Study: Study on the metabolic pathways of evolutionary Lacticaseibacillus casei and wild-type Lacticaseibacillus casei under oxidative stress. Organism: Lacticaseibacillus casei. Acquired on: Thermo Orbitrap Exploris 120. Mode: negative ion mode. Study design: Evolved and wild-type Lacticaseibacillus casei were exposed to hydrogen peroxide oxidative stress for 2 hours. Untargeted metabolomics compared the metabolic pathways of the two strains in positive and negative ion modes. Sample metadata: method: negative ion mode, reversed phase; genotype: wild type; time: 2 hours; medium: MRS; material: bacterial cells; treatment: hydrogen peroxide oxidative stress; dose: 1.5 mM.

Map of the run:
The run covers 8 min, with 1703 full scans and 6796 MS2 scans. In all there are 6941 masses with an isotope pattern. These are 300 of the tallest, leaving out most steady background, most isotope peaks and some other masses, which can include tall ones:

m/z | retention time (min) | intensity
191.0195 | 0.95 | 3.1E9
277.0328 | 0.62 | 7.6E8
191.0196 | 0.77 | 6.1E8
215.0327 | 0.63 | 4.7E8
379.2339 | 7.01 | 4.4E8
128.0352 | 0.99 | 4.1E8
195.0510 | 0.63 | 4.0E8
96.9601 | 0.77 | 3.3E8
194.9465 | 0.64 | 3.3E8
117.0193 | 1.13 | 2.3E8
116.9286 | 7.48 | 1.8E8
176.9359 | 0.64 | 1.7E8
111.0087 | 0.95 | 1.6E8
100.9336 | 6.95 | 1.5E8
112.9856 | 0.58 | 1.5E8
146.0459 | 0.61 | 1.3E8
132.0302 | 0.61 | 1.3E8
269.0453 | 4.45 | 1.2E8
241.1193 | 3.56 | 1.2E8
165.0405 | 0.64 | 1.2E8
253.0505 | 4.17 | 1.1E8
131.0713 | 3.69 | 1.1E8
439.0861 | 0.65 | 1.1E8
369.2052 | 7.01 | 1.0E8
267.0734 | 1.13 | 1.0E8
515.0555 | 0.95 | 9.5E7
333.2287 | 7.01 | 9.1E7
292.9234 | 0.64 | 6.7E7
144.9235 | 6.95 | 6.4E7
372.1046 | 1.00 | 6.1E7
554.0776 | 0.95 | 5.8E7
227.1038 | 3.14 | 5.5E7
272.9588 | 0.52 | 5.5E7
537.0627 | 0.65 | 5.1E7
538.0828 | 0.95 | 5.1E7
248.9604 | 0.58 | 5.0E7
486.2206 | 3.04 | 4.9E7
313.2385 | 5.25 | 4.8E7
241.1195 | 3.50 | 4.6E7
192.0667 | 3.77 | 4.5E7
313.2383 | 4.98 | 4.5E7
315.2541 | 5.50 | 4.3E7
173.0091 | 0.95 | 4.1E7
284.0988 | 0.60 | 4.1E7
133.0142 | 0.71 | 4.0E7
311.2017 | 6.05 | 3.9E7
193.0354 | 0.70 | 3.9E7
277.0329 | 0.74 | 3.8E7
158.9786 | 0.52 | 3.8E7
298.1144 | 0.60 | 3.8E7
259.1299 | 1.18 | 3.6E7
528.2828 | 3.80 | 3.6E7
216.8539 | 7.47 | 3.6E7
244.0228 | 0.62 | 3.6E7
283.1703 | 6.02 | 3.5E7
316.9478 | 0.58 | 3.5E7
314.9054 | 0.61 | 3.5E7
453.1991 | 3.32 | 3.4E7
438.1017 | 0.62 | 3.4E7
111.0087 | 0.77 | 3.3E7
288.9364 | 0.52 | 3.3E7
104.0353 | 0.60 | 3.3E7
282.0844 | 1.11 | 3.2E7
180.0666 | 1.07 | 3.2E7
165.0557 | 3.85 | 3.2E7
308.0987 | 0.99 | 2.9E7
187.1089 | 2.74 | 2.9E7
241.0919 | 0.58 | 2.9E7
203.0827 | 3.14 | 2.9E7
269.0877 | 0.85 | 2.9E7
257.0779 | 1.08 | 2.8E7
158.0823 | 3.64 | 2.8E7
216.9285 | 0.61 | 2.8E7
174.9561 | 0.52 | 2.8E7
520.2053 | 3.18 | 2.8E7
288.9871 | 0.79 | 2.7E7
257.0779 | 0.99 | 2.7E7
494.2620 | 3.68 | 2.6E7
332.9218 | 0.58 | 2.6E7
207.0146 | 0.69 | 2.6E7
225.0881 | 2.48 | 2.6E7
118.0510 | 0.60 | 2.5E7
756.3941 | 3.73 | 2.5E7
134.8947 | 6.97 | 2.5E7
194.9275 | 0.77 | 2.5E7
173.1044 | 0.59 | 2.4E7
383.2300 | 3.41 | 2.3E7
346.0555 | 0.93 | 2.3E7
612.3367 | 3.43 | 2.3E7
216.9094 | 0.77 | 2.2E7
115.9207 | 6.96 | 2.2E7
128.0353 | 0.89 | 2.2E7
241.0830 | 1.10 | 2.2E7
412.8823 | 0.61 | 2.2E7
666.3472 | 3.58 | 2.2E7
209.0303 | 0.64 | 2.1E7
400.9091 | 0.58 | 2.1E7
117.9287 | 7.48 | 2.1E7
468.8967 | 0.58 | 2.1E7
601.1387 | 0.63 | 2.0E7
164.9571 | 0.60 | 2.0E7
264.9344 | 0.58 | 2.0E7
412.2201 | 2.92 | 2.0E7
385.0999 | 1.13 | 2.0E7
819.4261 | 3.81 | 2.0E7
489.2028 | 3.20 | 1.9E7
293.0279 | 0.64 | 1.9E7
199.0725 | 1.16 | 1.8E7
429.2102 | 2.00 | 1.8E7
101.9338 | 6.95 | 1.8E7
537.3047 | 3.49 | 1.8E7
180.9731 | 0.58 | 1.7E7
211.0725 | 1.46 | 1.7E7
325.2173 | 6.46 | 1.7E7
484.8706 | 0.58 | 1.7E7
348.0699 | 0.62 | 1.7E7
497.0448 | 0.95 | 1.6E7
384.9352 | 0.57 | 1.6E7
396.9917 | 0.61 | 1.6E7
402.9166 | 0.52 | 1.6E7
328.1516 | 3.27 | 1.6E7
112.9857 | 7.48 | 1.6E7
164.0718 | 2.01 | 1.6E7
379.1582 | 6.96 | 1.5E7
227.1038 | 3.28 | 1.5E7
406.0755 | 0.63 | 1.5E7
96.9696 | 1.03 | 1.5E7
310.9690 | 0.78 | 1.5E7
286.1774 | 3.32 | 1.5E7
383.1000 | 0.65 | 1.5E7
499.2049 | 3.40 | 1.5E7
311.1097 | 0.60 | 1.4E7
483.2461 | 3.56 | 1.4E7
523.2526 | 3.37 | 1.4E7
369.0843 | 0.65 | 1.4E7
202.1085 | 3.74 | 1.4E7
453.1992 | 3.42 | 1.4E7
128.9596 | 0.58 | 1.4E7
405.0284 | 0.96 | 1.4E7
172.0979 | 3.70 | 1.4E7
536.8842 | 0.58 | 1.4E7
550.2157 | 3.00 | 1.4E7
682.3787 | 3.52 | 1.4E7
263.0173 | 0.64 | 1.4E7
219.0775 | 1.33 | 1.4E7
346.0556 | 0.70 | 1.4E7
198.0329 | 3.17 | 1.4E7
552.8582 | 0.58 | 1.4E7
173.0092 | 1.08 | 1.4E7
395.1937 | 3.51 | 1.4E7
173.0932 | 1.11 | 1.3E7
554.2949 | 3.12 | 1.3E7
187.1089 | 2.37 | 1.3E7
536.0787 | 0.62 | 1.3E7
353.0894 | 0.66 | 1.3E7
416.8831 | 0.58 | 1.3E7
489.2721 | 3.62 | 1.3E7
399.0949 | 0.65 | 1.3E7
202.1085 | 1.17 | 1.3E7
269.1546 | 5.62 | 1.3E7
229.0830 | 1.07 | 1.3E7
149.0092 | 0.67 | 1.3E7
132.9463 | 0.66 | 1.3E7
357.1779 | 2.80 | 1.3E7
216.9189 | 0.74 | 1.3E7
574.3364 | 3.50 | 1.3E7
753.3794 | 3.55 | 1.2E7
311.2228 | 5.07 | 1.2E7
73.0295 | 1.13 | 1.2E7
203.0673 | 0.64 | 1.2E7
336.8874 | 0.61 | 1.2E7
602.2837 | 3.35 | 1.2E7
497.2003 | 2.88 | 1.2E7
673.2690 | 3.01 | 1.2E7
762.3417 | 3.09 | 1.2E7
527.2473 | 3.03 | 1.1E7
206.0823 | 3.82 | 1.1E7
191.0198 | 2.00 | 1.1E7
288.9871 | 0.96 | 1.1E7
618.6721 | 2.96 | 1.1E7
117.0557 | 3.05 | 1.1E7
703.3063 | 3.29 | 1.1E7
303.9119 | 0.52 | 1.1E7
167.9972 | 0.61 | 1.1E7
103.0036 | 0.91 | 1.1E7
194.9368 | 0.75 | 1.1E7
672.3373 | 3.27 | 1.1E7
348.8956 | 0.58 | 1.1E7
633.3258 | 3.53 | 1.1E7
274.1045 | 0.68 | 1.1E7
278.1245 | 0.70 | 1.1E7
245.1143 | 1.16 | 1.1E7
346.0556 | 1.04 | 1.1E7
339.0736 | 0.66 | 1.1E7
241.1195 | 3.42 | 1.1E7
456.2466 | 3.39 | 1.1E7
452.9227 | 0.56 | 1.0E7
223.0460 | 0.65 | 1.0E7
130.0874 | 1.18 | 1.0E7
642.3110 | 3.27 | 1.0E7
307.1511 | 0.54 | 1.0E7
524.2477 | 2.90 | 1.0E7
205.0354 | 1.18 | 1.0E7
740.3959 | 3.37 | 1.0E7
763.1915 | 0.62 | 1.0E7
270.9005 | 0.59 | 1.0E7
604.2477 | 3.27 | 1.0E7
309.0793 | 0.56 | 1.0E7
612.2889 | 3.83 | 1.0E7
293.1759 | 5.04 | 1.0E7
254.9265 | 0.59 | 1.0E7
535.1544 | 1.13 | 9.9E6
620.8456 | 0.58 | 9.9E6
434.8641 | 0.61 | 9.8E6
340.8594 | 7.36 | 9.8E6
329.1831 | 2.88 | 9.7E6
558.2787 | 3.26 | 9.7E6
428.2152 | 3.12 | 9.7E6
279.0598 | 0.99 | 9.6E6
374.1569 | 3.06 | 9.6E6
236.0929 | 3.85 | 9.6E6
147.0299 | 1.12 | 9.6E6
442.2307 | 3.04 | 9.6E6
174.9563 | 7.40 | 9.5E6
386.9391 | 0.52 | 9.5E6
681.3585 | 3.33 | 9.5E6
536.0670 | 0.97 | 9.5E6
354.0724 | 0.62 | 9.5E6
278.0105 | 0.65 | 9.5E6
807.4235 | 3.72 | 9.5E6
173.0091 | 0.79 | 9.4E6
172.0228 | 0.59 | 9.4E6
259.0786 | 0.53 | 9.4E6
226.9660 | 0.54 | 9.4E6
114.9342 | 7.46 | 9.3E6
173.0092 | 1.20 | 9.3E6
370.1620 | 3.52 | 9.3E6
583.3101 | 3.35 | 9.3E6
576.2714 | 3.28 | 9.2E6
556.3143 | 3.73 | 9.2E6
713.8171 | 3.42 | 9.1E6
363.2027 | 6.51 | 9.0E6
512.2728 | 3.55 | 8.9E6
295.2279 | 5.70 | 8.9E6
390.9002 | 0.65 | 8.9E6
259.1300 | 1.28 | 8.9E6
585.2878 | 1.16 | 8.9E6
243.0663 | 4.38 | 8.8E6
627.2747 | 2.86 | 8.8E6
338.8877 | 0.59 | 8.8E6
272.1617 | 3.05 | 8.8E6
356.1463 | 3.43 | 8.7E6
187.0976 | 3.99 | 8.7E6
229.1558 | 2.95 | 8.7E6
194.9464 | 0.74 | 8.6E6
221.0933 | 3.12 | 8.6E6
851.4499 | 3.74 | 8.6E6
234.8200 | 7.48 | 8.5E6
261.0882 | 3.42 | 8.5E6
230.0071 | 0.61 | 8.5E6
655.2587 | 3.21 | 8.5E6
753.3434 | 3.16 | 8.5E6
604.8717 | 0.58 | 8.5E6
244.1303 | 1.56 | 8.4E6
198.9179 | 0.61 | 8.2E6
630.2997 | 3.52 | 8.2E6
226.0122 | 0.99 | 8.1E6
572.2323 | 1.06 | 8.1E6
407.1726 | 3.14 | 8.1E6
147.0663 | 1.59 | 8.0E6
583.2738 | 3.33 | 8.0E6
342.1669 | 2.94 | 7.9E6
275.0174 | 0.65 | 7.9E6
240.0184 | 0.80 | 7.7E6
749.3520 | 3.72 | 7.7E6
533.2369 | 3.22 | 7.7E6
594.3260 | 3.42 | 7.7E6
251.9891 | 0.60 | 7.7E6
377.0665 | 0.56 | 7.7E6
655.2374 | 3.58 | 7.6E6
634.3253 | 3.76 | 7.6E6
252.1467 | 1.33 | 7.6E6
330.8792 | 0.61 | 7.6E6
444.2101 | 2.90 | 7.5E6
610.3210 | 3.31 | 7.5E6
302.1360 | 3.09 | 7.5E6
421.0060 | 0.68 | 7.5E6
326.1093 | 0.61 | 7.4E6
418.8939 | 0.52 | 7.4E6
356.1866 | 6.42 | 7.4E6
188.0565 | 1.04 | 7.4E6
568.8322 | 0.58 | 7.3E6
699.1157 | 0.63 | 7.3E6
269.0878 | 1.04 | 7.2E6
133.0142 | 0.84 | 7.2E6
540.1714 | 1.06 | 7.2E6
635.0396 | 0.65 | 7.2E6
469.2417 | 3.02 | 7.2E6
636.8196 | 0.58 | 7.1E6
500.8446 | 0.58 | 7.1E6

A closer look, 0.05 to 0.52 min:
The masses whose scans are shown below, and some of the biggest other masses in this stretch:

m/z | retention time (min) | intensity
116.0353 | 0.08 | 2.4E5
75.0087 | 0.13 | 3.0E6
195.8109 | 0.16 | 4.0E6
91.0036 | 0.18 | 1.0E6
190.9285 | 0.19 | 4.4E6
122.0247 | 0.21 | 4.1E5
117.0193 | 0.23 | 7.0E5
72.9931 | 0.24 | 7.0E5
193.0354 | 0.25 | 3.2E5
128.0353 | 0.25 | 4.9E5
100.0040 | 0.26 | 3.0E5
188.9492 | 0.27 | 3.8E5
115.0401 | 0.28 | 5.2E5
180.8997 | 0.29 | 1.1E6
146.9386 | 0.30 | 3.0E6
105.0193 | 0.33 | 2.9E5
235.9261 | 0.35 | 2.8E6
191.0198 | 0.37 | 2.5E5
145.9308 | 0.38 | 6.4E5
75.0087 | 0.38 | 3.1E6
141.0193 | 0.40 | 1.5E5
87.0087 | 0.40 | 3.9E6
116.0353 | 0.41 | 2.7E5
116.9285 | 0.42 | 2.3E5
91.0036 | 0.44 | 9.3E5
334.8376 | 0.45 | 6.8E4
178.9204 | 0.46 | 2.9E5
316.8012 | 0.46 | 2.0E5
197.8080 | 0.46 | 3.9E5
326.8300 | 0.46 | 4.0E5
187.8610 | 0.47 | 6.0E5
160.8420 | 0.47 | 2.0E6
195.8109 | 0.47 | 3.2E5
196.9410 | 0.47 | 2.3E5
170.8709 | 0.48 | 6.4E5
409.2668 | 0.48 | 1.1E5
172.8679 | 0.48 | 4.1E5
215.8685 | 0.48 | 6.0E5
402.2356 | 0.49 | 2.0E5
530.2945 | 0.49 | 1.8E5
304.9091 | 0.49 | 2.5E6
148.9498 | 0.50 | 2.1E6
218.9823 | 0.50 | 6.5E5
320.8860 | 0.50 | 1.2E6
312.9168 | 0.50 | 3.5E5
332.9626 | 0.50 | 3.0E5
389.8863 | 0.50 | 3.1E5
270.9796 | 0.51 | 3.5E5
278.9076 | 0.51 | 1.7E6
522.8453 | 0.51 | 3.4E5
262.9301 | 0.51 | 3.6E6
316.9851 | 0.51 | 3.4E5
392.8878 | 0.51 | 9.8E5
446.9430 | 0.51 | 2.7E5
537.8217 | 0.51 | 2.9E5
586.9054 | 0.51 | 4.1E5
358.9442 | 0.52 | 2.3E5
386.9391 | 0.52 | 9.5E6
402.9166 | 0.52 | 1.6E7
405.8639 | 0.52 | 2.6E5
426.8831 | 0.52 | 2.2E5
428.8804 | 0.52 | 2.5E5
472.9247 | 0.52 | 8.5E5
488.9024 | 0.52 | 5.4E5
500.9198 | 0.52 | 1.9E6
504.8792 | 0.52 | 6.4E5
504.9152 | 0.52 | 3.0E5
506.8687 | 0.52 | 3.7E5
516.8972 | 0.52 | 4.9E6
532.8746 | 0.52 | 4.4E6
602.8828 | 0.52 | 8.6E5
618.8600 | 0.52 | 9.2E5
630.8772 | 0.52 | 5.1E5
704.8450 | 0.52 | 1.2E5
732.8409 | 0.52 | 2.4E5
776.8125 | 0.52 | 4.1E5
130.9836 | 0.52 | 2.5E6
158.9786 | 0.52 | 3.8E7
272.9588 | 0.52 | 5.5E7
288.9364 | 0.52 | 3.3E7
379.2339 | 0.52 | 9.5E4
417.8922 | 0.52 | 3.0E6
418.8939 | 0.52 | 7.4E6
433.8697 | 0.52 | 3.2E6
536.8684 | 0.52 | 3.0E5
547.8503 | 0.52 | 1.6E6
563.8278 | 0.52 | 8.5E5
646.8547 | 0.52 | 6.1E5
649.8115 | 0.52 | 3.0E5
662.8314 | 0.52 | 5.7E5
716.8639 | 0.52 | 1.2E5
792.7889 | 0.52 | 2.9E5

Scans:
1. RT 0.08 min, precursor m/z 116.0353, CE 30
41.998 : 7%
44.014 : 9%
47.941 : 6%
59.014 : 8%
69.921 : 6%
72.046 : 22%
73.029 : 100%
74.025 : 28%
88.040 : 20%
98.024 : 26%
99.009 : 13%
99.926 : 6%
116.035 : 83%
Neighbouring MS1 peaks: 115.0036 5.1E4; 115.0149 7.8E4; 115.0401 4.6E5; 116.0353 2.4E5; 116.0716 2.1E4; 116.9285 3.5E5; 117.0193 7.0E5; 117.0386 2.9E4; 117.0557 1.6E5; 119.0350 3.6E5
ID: Ion C4H6NO3-, likely [M-H]- of C4H7NO3; structure open. Confidence 0.98.
Peak formulas, by exact mass: m/z 116.035 precursor; m/z 99.009 C4H3O3- (NH3 lost); m/z 98.024 C4H4NO2- (H2O lost); m/z 88.040 C3H6NO2- (CO lost); m/z 74.025 C2H4NO2- (C2H2O lost); m/z 73.029 C3H5O2- (HNCO lost); m/z 72.046 C3H6NO- (CO2 lost); m/z 59.014 C2H3O2- (C2H3NO lost); m/z 44.014 CH2NO- (C3H4O2 lost); m/z 41.998 CNO- (C3H6O2 lost)
Structure candidates for C4H7NO3 [M-H]-, most likely first: Succinamic acid, NC(=O)CCC(=O)O, p=0.10; not listed, p=0.90

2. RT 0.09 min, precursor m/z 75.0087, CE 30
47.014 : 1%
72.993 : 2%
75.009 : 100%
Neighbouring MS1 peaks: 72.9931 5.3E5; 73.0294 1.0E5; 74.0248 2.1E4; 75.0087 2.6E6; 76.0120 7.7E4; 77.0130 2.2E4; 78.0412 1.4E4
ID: Ion formula C2H3O3-; adduct and structure open. May be an in-source fragment.

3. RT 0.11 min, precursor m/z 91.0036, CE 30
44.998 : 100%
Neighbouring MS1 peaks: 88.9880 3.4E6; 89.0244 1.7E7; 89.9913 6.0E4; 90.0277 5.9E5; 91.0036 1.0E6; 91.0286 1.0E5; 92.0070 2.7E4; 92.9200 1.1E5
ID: Ion formula C2H3O4-; adduct and structure open. This scan alone may not settle the call. Confidence 0.95.
Peak formulas, by exact mass: m/z 44.998 CHO2- (CH2O2 lost)

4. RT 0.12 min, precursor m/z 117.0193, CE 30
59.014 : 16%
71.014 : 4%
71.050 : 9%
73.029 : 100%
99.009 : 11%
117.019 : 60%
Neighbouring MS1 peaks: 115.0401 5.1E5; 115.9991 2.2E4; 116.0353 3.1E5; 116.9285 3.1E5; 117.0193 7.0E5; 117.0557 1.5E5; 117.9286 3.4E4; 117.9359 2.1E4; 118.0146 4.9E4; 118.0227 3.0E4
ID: Ion formula C4H5O4-; adduct and structure open. Confidence 1.00.
Peak formulas, by exact mass: m/z 117.019 precursor; m/z 99.009 C4H3O3- (H2O lost); m/z 73.029 C3H5O2- (CO2 lost); m/z 71.014 C3H3O2- (CH2O2 lost); m/z 59.014 C2H3O2- (C2H2O2 lost)

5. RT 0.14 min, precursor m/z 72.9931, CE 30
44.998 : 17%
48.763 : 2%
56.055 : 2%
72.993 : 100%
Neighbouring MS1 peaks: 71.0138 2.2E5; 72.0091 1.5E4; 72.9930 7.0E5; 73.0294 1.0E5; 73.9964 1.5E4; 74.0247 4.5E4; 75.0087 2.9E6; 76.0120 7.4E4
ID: Ion formula C2HO3-; adduct and structure open. This scan alone may not settle the call. Confidence 0.98.
Peak formulas, by exact mass: m/z 72.993 precursor; m/z 44.998 CHO2- (CO lost)
Structure candidates for C2H2O3 [M-H]-, most likely first: glyoxylate, O=CC(=O)O, p=0.14; not listed, p=0.86

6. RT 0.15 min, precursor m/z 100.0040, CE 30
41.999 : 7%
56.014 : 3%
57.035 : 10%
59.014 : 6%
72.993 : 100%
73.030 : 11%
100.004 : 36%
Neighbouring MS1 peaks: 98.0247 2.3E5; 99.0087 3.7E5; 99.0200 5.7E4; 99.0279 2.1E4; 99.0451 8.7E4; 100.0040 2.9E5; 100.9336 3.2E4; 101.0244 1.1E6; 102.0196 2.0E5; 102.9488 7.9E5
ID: Ion C3H2NO3-, likely [M-H]- of C3H3NO3; structure open. Confidence 0.99.
Peak formulas, by exact mass: m/z 100.004 precursor; m/z 72.993 C2HO3- (HCN lost); m/z 41.999 CNO- (C2H2O2 lost)
Structure candidates for C3H3NO3 [M-H]-, most likely first: 2-cyano-2-hydroxyacetic acid, N#CC(O)C(=O)O (in silico), p=0.15; [C-]#[N+]C(O)C(=O)O (in silico), p=0.05; not listed, p=0.80

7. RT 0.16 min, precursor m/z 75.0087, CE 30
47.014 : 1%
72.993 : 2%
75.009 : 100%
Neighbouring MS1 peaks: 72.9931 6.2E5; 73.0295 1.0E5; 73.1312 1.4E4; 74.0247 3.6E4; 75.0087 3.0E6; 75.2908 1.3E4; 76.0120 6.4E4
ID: Ion formula C2H3O3-; adduct and structure open. May be an in-source fragment.

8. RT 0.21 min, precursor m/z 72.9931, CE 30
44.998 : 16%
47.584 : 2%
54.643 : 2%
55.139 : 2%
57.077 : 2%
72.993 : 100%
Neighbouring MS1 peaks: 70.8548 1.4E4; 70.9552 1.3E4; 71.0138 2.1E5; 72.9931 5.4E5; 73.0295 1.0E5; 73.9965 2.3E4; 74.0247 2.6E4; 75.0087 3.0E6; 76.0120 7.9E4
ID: Ion C2HO3-, likely [M-H]- of C2H2O3; structure open. Confidence 0.99.
Peak formulas, by exact mass: m/z 72.993 precursor; m/z 44.998 CHO2- (CO lost)
Structure candidates for C2H2O3 [M-H]-, most likely first: glyoxylate, O=CC(=O)O, p=0.17; 2,4-dioxabicyclo[1.1.0]butan-1-ol, OC12OC1O2, p=0.07; 3-hydroxyoxiran-2-one, O=C1OC1O, p=0.07; dioxet-3-ol, Oc1coo1, p=0.05; not listed, p=0.64

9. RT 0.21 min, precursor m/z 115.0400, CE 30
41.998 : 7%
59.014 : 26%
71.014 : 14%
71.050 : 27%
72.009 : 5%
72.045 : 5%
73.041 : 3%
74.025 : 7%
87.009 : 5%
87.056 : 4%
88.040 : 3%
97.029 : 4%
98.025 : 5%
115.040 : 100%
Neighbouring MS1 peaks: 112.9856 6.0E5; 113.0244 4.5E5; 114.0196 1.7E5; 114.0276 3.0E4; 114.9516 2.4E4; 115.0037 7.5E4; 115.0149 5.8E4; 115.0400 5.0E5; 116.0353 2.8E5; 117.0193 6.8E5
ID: Ion formula C5H7O3-; adduct and structure open. Confidence 1.00. Likely class: Fatty Acyls.
Peak formulas, by exact mass: m/z 115.040 precursor; m/z 97.029 C5H5O2- (H2O lost); m/z 87.009 C3H3O3- (C2H4 lost); m/z 71.050 C4H7O- (CO2 lost); m/z 71.014 C3H3O2- (C2H4O lost); m/z 59.014 C2H3O2- (C3H4O lost)

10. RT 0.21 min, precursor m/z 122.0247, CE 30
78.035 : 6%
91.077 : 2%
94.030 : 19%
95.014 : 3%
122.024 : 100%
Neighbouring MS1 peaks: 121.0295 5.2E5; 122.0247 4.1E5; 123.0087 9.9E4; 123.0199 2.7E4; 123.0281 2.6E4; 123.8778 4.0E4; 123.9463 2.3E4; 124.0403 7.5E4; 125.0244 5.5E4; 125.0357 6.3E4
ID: Ion C6H4NO2-, likely [M-H]- of C6H5NO2; structure open. Confidence 0.99.
Peak formulas, by exact mass: m/z 122.024 precursor; m/z 95.014 C5H3O2- (HCN lost); m/z 94.030 C5H4NO- (CO lost); m/z 78.035 C5H4N- (CO2 lost)
Structure candidates for C6H5NO2 [M-H]-, most likely first: O=C1C=CC(=NO)C=C1, p=0.18; 2-hydroxy-4-iminocyclohexa-2,5-dien-1-one, N=C1C=CC(=O)C(O)=C1, p=0.09; nicotinic acid, O=C(O)c1cccnc1, p=0.06; 5-iminocyclohex-2-ene-1,4-dione, N=C1CC(=O)C=CC1=O, p=0.03; not listed, p=0.64

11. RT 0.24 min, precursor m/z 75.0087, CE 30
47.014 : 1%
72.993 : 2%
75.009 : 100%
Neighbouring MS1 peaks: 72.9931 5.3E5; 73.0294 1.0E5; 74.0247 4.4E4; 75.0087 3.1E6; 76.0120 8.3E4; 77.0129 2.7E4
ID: Ion formula C2H3O3-; adduct and structure open. May be an in-source fragment.

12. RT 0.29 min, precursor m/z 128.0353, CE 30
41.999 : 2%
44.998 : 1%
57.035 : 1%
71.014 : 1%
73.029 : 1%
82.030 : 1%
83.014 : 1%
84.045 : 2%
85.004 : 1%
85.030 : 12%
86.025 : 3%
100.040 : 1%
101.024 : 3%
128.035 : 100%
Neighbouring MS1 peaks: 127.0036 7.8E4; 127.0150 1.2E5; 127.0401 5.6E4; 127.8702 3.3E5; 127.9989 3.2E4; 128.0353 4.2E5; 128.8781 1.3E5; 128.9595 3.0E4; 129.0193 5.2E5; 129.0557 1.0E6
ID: Ion formula C5H6NO3-; adduct and structure open. Confidence 1.00.
Peak formulas, by exact mass: m/z 128.035 precursor; m/z 101.024 C4H5O3- (HCN lost); m/z 100.040 C4H6NO2- (CO lost); m/z 86.025 C3H4NO2- (C2H2O lost); m/z 85.030 C4H5O2- (HNCO lost); m/z 84.045 C4H6NO- (CO2 lost); m/z 83.014 C4H3O2- (CH3NO lost); m/z 82.030 C4H4NO- (CH2O2 lost); m/z 73.029 C3H5O2- (C2HNO lost); m/z 71.014 C3H3O2- (C2H3NO lost); m/z 57.035 C3H5O- (C2HNO2 lost); m/z 44.998 CHO2- (C4H5NO lost); m/z 41.999 CNO- (C4H6O2 lost)

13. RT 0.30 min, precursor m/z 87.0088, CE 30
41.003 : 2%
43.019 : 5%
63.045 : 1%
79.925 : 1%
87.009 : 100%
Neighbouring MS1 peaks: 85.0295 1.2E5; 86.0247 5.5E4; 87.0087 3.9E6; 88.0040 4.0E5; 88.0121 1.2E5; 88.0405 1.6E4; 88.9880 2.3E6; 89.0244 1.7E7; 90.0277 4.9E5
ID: Ion formula C3H3O3-; adduct and structure open. Confidence 1.00.
Peak formulas, by exact mass: m/z 87.009 precursor; m/z 43.019 C2H3O- (CO2 lost); m/z 41.003 C2HO- (CH2O2 lost)

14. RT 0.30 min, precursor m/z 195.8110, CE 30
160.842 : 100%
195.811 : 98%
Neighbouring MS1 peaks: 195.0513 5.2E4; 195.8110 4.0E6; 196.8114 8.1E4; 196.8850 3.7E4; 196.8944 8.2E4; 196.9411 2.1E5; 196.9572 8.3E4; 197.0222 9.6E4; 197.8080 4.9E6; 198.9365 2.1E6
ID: Likely inorganic or metal-containing ion. Confidence 0.80.

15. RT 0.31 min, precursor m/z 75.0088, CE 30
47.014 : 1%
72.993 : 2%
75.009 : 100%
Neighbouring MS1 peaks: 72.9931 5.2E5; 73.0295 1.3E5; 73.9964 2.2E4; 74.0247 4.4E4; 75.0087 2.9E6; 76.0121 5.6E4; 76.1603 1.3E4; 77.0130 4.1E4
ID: Ion formula C2H3O3-; adduct and structure open. May be an in-source fragment.

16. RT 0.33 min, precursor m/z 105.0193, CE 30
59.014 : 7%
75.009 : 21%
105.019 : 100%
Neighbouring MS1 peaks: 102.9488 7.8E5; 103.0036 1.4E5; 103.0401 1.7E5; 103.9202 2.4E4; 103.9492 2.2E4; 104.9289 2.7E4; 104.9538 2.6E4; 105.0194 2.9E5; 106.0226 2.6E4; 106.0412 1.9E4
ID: Ion formula C3H5O4-; adduct and structure open. Confidence 0.99. Likely class: Organooxygen compounds.
Peak formulas, by exact mass: m/z 105.019 precursor; m/z 75.009 C2H3O3- (CH2O lost); m/z 59.014 C2H3O2- (CH2O2 lost)

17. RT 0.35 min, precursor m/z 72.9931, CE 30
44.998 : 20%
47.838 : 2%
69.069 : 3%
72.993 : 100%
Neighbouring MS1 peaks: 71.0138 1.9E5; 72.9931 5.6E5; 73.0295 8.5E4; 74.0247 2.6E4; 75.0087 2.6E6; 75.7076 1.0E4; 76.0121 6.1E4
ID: Ion formula C2HO3-; adduct and structure open. This scan alone may not settle the call. Confidence 0.98.
Peak formulas, by exact mass: m/z 72.993 precursor; m/z 44.998 CHO2- (CO lost)
Structure candidates for C2H2O3 [M-H]-, most likely first: glyoxylate, O=CC(=O)O, p=0.14; not listed, p=0.86

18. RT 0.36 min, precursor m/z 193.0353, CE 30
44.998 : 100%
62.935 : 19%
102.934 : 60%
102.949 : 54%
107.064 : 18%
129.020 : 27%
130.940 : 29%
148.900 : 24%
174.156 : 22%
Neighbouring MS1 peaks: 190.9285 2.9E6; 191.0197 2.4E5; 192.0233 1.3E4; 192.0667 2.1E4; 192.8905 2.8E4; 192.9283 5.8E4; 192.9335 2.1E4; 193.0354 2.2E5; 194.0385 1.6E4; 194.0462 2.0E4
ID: Ion formula C6H9O7-; adduct and structure open. Some main peaks are unassigned, so the spectrum may be mixed.

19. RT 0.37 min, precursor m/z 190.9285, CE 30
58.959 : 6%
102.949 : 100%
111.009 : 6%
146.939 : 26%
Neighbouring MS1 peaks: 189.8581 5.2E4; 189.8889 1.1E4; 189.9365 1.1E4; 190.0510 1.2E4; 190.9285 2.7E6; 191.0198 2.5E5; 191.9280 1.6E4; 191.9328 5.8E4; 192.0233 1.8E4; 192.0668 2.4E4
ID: Likely inorganic or metal-containing ion. Confidence 0.80.

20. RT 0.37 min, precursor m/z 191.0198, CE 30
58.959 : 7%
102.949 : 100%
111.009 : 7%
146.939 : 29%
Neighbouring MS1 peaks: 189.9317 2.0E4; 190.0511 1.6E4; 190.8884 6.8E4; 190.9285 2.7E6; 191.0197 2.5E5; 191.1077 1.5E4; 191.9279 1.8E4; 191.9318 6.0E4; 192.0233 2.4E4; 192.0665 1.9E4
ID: Ion formula C6H7O7-; adduct and structure open. Some main peaks are unassigned, so the spectrum may be mixed. The spectrum may be mixed.

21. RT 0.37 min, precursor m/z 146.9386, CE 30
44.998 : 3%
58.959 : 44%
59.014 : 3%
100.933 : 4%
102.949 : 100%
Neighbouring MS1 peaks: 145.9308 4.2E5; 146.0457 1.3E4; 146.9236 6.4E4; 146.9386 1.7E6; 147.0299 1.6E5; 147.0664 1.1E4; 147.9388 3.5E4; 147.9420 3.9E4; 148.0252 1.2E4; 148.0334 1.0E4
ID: Probably not a sample metabolite as such: iron adduct ion, FeC2H3O4-. Confidence 0.97.

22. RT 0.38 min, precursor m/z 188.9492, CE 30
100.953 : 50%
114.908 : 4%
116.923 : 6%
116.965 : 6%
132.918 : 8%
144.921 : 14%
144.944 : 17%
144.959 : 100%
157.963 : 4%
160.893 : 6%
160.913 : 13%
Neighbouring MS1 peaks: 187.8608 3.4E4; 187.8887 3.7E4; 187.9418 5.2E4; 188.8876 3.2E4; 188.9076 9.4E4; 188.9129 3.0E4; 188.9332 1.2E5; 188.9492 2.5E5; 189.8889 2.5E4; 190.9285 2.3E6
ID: Likely inorganic or metal-containing ion. Confidence 0.80. The spectrum may be mixed.

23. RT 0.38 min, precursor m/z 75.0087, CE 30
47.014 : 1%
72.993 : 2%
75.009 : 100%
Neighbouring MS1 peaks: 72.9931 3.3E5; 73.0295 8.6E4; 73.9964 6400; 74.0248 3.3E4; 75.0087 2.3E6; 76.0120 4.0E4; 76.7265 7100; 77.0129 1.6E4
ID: Ion formula C2H3O3-; adduct and structure open. May be an in-source fragment.

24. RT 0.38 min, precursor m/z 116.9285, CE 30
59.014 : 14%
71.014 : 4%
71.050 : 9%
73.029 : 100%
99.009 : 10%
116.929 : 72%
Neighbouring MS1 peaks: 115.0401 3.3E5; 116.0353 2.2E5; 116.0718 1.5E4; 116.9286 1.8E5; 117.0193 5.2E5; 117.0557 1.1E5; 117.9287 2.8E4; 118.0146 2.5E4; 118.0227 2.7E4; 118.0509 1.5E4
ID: No formula scored well. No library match. The spectrum may be mixed.

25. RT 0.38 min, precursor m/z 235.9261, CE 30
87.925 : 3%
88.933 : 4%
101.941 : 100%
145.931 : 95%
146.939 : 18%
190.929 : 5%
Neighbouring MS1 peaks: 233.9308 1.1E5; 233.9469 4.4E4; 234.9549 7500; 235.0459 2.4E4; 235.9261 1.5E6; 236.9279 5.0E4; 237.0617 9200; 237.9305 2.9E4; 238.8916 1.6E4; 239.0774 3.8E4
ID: Likely inorganic or metal-containing ion. Confidence 0.80.

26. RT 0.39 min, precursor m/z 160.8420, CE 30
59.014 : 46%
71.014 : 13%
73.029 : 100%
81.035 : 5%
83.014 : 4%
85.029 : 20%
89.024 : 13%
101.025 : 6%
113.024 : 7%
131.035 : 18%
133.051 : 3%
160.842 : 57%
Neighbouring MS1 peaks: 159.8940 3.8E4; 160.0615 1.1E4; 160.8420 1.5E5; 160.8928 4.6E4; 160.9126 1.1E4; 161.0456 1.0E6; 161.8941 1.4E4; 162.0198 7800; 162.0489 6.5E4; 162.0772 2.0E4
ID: No formula scored well. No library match. The spectrum may be mixed.

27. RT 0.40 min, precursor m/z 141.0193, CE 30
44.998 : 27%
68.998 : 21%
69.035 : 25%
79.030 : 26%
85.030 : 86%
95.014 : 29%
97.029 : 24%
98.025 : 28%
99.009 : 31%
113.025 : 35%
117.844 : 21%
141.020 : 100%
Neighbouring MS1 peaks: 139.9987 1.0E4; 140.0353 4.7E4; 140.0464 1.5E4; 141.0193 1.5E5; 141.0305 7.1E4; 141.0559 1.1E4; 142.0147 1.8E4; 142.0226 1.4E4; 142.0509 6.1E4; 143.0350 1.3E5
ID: Ion formula C6H5O4-; adduct and structure open. Confidence 1.00.
Peak formulas, by exact mass: m/z 141.020 precursor; m/z 113.025 C5H5O3- (CO lost); m/z 99.009 C4H3O3- (C2H2O lost); m/z 97.029 C5H5O2- (CO2 lost); m/z 95.014 C5H3O2- (CH2O2 lost); m/z 85.030 C4H5O2- (C2O2 lost); m/z 69.035 C4H5O- (C2O3 lost); m/z 68.998 C3HO2- (C3H4O2 lost); m/z 44.998 CHO2- (C5H4O2 lost)

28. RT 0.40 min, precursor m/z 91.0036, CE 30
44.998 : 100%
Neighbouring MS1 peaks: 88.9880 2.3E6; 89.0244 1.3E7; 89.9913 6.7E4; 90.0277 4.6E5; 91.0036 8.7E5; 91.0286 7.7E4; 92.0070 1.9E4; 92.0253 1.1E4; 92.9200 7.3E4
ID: Ion formula C2H3O4-; adduct and structure open. This scan alone may not settle the call. Confidence 0.92.
Peak formulas, by exact mass: m/z 44.998 CHO2- (CH2O2 lost)

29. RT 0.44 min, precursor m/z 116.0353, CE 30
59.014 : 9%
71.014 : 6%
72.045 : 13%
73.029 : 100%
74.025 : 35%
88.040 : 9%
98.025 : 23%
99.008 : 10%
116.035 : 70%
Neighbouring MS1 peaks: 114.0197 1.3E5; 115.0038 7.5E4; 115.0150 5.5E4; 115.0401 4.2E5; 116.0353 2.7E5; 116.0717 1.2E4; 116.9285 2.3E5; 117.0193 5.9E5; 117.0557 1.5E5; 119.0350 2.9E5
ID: Ion C4H6NO3-, likely [M-H]- of C4H7NO3; structure open. Confidence 0.99.
Peak formulas, by exact mass: m/z 116.035 precursor; m/z 99.008 C4H3O3- (NH3 lost); m/z 98.025 C4H4NO2- (H2O lost); m/z 88.040 C3H6NO2- (CO lost); m/z 74.025 C2H4NO2- (C2H2O lost); m/z 73.029 C3H5O2- (HNCO lost); m/z 72.045 C3H6NO- (CO2 lost); m/z 71.014 C3H3O2- (CH3NO lost); m/z 59.014 C2H3O2- (C2H3NO lost)
Structure candidates for C4H7NO3 [M-H]-, most likely first: Succinamic acid, NC(=O)CCC(=O)O, p=0.10; not listed, p=0.90

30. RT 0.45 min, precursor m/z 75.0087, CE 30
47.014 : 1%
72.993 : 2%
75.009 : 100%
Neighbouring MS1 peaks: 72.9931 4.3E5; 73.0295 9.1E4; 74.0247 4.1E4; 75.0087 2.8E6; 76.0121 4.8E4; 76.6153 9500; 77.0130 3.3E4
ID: Ion formula C2H3O3-; adduct and structure open. May be an in-source fragment.

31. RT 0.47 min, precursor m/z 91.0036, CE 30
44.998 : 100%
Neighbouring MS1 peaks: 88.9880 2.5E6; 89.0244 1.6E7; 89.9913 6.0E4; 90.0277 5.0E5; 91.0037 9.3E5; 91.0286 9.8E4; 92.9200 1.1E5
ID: Ion formula C2H3O4-; adduct and structure open. Confidence 0.94.
Peak formulas, by exact mass: m/z 44.998 CHO2- (CH2O2 lost)

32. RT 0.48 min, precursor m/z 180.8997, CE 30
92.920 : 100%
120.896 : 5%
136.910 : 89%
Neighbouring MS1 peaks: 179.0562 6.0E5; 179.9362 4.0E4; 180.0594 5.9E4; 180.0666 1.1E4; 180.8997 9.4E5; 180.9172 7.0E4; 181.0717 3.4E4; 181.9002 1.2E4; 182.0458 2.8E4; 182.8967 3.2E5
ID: Likely inorganic or metal-containing ion. Confidence 0.80.

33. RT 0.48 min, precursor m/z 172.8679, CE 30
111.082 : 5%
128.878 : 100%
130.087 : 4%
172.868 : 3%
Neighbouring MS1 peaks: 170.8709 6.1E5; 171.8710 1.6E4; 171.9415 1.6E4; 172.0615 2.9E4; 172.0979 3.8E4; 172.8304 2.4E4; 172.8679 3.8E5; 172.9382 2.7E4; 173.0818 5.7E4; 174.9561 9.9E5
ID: Likely inorganic or metal-containing ion. Confidence 0.80.

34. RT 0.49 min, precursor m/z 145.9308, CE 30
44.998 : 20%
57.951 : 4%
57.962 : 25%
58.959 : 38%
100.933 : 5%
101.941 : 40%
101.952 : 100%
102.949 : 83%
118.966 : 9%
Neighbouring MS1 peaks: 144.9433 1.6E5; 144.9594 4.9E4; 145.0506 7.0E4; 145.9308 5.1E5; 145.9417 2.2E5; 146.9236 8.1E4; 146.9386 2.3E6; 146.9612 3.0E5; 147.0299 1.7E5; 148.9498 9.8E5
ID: Likely inorganic or metal-containing ion. Confidence 0.80.

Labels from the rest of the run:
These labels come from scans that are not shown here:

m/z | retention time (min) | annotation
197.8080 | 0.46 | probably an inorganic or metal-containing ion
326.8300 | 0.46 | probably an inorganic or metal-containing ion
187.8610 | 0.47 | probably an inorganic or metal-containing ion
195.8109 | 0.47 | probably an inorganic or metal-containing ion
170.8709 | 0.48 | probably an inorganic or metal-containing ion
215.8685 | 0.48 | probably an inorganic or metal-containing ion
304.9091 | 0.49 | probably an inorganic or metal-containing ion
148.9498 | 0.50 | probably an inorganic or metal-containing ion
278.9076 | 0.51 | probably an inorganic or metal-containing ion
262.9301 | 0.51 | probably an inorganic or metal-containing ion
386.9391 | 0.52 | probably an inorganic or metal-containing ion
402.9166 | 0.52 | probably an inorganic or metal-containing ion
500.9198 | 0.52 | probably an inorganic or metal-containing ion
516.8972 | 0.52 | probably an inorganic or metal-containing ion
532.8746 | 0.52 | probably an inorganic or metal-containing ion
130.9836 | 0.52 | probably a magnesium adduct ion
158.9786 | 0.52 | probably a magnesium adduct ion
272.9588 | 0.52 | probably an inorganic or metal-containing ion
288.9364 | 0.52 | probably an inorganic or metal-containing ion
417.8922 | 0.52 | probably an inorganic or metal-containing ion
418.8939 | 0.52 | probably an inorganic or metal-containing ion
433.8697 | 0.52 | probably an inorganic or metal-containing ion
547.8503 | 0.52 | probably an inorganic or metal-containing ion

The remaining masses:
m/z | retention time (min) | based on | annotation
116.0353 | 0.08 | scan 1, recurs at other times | probably C4H7NO3 [M-H]- (perhaps background, or a peak's tail)
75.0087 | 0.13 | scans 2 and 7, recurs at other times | probably C2H3O3- (perhaps background, or a peak's tail)
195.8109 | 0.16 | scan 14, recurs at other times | probably an inorganic or metal-containing ion (perhaps background, or a peak's tail)
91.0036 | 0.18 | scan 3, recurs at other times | probably C2H3O4- (perhaps background, or a peak's tail)
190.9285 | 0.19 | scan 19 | probably an inorganic or metal-containing ion
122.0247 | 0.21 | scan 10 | probably C6H5NO2 [M-H]-
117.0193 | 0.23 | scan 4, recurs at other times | C4H5O4- (perhaps background, or a peak's tail)
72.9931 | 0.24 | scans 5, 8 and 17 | probably C2H2O3 [M-H]-
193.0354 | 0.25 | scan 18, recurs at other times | probably C6H9O7- (the spectrum may be mixed) (perhaps background, or a peak's tail)
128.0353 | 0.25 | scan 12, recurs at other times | C5H6NO3- (perhaps background, or a peak's tail)
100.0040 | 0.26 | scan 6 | probably C3H3NO3 [M-H]-
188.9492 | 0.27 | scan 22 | probably an inorganic or metal-containing ion
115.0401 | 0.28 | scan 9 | C5H7O3-
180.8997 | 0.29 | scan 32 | probably an inorganic or metal-containing ion
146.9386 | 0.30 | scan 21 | probably an iron adduct ion
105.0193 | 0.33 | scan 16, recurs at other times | C3H5O4- (perhaps background, or a peak's tail)
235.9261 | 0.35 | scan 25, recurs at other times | probably an inorganic or metal-containing ion (perhaps background, or a peak's tail)
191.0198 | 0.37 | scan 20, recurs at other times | probably C6H7O7- (the spectrum may be mixed) (perhaps background, or a peak's tail)
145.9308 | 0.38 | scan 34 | probably an inorganic or metal-containing ion
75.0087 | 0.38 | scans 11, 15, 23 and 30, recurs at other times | probably C2H3O3- (perhaps background, or a peak's tail)
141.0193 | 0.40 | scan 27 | C6H5O4-
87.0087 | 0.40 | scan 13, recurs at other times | C3H3O3- (perhaps background, or a peak's tail)
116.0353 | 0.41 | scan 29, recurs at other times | probably C4H7NO3 [M-H]- (perhaps background, or a peak's tail)
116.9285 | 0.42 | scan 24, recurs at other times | unlabelled (perhaps background, or a peak's tail)
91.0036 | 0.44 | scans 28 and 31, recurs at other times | probably C2H3O4- (perhaps background, or a peak's tail)
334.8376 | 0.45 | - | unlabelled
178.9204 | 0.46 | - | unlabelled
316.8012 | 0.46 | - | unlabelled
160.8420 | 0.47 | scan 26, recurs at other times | unlabelled (perhaps background, or a peak's tail)
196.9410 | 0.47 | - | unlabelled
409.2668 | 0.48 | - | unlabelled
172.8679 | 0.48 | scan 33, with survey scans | probably an isotope peak of 170.8709
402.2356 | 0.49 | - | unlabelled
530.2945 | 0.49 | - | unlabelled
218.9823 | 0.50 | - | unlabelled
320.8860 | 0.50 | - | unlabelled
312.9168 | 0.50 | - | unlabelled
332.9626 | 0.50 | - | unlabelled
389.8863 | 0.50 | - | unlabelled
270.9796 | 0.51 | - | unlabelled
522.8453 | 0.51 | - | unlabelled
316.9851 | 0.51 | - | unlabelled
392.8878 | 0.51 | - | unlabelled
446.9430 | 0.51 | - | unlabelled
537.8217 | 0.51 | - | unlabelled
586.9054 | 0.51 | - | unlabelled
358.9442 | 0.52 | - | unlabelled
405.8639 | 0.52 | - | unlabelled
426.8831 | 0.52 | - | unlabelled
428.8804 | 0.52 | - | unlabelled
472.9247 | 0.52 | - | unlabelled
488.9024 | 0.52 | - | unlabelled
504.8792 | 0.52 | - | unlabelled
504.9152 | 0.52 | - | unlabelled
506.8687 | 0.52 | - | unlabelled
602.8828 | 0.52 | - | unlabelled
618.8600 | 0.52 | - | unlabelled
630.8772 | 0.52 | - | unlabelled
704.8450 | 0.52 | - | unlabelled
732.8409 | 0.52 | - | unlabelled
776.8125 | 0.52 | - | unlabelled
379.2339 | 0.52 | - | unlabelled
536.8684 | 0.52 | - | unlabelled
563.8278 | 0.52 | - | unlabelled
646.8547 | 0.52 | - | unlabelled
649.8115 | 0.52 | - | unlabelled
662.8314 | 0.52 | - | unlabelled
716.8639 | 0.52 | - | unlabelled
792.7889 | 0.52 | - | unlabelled